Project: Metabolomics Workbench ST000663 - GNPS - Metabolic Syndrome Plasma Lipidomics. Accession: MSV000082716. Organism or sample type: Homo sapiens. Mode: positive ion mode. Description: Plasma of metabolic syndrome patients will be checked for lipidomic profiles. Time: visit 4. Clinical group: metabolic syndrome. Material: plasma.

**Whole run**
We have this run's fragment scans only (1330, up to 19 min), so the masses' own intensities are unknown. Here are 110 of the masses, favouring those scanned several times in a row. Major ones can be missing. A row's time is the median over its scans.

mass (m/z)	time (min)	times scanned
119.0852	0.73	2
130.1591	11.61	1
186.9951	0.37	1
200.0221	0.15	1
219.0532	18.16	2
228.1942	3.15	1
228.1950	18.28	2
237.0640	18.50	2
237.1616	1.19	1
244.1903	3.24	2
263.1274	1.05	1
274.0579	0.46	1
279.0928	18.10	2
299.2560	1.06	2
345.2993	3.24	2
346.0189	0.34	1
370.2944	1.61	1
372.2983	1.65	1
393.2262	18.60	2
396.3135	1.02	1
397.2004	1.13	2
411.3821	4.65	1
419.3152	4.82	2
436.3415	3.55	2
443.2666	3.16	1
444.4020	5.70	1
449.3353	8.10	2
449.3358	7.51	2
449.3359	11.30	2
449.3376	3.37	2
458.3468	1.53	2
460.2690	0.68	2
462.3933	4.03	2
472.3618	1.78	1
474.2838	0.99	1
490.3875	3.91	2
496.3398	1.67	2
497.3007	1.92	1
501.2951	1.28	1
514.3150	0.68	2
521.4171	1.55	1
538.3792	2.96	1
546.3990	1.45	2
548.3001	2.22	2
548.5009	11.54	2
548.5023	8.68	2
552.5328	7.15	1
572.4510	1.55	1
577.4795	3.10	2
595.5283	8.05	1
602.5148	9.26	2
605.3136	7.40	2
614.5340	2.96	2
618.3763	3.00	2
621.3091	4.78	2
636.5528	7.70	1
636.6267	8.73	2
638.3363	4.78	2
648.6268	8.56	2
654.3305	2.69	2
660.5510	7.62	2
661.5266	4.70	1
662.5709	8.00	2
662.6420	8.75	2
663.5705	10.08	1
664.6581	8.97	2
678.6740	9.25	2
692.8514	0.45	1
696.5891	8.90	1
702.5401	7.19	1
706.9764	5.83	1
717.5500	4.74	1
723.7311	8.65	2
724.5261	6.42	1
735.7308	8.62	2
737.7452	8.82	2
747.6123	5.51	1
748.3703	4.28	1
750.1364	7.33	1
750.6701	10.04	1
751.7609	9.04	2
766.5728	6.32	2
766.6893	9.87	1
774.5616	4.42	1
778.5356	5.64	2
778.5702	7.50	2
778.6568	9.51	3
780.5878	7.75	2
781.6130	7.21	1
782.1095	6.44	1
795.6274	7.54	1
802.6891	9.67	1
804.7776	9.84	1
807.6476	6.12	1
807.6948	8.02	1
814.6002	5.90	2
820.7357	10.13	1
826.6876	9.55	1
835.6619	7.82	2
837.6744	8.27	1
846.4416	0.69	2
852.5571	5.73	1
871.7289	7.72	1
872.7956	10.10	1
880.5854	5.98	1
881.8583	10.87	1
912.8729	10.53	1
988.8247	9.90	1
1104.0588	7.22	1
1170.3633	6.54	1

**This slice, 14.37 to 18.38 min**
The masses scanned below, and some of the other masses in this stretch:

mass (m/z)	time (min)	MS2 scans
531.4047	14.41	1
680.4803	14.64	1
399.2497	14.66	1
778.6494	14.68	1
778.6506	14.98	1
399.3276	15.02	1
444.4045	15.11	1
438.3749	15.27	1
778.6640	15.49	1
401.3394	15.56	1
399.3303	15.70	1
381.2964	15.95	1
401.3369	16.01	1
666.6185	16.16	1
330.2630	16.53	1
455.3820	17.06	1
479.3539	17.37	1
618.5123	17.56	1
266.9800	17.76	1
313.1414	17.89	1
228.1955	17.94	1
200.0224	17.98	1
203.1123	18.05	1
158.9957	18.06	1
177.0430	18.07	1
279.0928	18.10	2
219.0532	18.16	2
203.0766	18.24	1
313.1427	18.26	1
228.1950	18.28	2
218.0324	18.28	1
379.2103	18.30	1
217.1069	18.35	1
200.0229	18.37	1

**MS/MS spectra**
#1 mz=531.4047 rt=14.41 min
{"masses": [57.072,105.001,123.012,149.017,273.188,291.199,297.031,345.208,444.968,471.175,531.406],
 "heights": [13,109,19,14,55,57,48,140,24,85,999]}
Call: Likely CCCCCCCCCCCCOC(=O)CCSCCC(=O)OCCCCCCC(O)CCCCC or a close isomer (C30H58O5S, [M+H]+). (p = 0.81). Likely class: Carboxylic acids and derivatives.
Chance of each structure for C30H58O5S [M+H]+:
  0.07 CCCCCCCCCCCCOC(=O)CCSCCC(=O)OCCCCCCC(O)CCCCC
  0.04 Didodecyl 3,3'-sulphinylbispropionate, CCCCCCCCCCCCOC(=O)CC[S+]([O-])CCC(=O)OCCCCCCCCCCCC
  0.03 CCCCCCCCCCCCOC(=O)CCSCC(O)C(=O)OCCCCCCCCCCCC
  0.86 other
Peaks:
  531.406: C30H59O5S+ (precursor)
  345.208: C18H33O4S+
  291.199: C15H31O3S+
  273.188: C15H29O2S+
  123.012: C3H7O3S+
  105.001: C3H5O2S+

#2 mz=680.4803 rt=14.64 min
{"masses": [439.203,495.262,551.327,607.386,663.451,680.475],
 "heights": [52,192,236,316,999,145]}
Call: Likely Tris(2,4-di-tert-butylphenyl)phosphate, CC(C)(C)c1ccc(OP(=O)(Oc2ccc(C(C)(C)C)cc2C(C)(C)C)Oc2ccc(C(C)(C)C)cc2C(C)(C)C)c(C(C)(C)C)c1 or a close isomer (C42H63O4P, [M+NH4]+). (p = 0.75). Likely class: Organic phosphoric acids and derivatives.
Chance of each structure for C42H63O4P [M+NH4]+:
  0.36 Tris(2,4-di-tert-butylphenyl)phosphate, CC(C)(C)c1ccc(OP(=O)(Oc2ccc(C(C)(C)C)cc2C(C)(C)C)Oc2ccc(C(C)(C)C)cc2C(C)(C)C)c(C(C)(C)C)c1
  0.64 other
Peaks:
  680.475: C42H67NO4P+ (precursor)
  663.451: C42H64O4P+ (loss of NH3)
  551.327: C34H48O4P+
  439.203: C26H32O4P+

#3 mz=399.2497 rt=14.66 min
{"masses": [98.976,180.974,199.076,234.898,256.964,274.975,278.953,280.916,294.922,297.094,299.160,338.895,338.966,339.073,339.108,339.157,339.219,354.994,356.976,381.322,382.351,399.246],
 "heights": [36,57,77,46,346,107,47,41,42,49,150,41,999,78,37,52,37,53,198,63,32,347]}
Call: Tentative composition C18H40O7P+. Much of the strong signal is not assigned to this ion.

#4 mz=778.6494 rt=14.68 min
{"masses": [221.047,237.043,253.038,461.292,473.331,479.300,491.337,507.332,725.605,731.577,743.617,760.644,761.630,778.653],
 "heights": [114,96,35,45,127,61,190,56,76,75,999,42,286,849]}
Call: Mass differences fit NH3 to 761.630, H2O + NH3 to 743.617. No formula scored well. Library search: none.

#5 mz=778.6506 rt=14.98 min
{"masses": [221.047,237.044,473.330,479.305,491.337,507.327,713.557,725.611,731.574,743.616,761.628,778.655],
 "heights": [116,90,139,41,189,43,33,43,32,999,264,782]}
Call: Mass differences fit NH3 to 761.628, H2O + NH3 to 743.616. No formula scored well. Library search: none.

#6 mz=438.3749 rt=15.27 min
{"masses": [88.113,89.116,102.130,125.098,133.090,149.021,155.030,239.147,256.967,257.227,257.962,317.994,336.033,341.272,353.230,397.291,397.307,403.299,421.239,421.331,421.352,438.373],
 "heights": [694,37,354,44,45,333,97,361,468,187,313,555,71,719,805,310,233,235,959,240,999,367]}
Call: Mass differences fit NH3 to 421.352. By mass alone: 88.113 C5H14N+. No formula scored well. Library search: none.

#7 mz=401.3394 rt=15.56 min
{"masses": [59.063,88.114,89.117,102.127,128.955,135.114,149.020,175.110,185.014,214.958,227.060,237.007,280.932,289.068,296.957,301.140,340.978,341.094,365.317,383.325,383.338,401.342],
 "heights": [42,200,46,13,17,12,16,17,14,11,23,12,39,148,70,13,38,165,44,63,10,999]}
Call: Tentative composition C27H45O2+. A better scan would help confirm this.

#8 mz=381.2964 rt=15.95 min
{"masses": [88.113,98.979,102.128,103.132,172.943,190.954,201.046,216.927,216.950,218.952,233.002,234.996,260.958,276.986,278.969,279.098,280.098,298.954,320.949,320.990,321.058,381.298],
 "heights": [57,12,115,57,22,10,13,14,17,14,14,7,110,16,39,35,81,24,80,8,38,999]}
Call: By mass alone: 102.128 C6H16N+, 88.113 C5H14N+. No formula scored well. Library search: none.

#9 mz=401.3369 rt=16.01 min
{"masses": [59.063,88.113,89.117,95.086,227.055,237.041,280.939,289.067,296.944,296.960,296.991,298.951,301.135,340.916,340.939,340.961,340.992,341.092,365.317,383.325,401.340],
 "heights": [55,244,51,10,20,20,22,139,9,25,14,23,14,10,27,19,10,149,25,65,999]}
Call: Mass differences fit 2 H2O to 365.317. By mass alone: 88.113 C5H14N+. No formula scored well. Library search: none.

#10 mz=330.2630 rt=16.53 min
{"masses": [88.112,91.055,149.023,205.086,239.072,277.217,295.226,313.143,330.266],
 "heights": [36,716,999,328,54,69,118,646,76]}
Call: Composition C18H36NO4+; not identified further.

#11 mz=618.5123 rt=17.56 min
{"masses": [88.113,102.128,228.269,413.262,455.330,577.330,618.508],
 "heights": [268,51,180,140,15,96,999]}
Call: By mass alone: 102.128 C6H16N+, 88.113 C5H14N+. No formula scored well. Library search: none.

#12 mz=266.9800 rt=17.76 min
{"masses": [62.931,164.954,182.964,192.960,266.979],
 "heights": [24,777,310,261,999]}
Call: Reads as inorganic or metal-containing ion. (p = 0.80)

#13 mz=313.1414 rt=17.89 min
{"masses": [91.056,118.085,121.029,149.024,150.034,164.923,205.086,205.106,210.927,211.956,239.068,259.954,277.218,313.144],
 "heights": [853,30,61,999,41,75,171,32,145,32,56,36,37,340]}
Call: [M+H]+ of C19H20O4; a weak lead is Benzyl butyl phthalate, CCCCOC(=O)c1ccccc1C(=O)OCc1ccccc1 or something close to it. A better scan would help confirm this. (p = 0.68).
Peaks:
  313.144: C19H21O4+ (precursor)
  205.086: C12H13O3+
  149.024: C8H5O3+
  121.029: C7H5O2+

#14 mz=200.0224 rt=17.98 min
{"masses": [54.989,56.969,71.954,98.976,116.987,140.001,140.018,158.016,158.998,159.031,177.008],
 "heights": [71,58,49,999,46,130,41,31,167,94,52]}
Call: Probably not a sample metabolite as such: calcium adduct ion, CaC6H10NO4+. (p = 0.80)

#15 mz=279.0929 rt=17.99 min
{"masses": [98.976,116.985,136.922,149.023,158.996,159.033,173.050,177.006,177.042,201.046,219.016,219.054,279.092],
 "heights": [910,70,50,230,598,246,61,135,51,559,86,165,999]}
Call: Composition C18H16OP+; not identified further. Much of the strong signal is not assigned to this ion.

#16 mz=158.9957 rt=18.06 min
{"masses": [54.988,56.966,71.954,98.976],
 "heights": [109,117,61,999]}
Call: Reads as inorganic or metal-containing ion. (p = 0.80)

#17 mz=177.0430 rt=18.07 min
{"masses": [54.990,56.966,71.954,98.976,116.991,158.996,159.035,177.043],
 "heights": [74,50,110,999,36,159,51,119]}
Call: Reads as metal adduct ion. (p = 0.84)

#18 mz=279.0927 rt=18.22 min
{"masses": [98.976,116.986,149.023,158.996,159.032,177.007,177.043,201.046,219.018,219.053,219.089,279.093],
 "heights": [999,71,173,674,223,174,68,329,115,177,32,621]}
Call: Composition C18H16OP+; not identified further. Much of the strong signal is not assigned to this ion.

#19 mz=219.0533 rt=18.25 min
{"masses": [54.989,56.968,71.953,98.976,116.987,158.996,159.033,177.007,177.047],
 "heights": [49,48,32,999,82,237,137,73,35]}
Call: Reads as metal adduct ion. (p = 0.60)

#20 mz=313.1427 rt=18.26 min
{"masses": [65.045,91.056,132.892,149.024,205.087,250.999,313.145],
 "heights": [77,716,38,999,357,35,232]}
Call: Likely Benzyl butyl phthalate, CCCCOC(=O)c1ccccc1C(=O)OCc1ccccc1 or a close isomer (C19H20O4, [M+H]+). (p = 0.80). Likely class: Benzene and substituted derivatives. A better scan would help confirm this.
Peaks:
  313.145: C19H21O4+ (precursor)
  205.087: C12H13O3+
  149.024: C8H5O3+

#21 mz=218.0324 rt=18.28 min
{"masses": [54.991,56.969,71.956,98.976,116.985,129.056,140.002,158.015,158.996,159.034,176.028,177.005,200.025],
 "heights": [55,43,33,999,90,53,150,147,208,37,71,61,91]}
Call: Probably not a sample metabolite as such: calcium adduct ion, CaC6H12NO5+. (p = 0.62)

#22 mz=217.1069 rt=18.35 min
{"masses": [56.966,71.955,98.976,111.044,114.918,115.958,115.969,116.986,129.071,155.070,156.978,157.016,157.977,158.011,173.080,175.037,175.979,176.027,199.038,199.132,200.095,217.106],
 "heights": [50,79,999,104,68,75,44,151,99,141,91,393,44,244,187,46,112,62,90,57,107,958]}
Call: Tentative composition C10H17O5+. This spectrum alone may not be enough to confirm it. Much of the strong signal is not assigned to this ion.

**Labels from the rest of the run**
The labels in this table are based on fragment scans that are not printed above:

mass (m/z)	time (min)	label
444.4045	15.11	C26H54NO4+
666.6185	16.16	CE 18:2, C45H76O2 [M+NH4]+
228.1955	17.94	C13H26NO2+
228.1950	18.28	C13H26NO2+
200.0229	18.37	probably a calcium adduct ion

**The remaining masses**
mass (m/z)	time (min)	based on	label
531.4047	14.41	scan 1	likely CCCCCCCCCCCCOC(=O)CCSCCC(=O)OCCCCCCC(O)CCCCC or an isomer, C30H58O5S [M+H]+, usually a lab contaminant
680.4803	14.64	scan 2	likely Tris(2,4-di-tert-butylphenyl)phosphate or an isomer, C42H63O4P [M+NH4]+, usually a lab contaminant
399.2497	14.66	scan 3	tentatively C18H40O7P+ (the spectrum may be mixed)
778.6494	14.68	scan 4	unassigned
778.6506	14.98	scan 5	unassigned
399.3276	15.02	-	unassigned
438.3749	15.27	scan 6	unassigned
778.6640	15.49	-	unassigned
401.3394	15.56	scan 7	tentatively C27H45O2+
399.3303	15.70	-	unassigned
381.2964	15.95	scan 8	unassigned
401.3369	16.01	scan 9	unassigned
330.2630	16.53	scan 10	probably C18H36NO4+
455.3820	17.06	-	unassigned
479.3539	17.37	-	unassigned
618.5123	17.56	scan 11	unassigned
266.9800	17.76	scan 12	probably an inorganic or metal-containing ion
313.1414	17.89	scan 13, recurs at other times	tentatively Benzyl butyl phthalate or an isomer, C19H20O4 [M+H]+, usually a lab contaminant (perhaps background, or a peak's tail)
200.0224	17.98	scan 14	probably a calcium adduct ion
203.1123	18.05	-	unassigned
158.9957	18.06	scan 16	probably an inorganic or metal-containing ion
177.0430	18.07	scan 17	probably a metal adduct ion
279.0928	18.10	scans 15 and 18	probably C18H16OP+ (the spectrum may be mixed)
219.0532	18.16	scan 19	probably a metal adduct ion
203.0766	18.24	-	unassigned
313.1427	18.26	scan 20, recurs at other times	likely Benzyl butyl phthalate or an isomer, C19H20O4 [M+H]+, usually a lab contaminant (perhaps background, or a peak's tail)
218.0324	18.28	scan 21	probably a calcium adduct ion
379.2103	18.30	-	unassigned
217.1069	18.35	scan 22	tentatively C10H17O5+ (the spectrum may be mixed)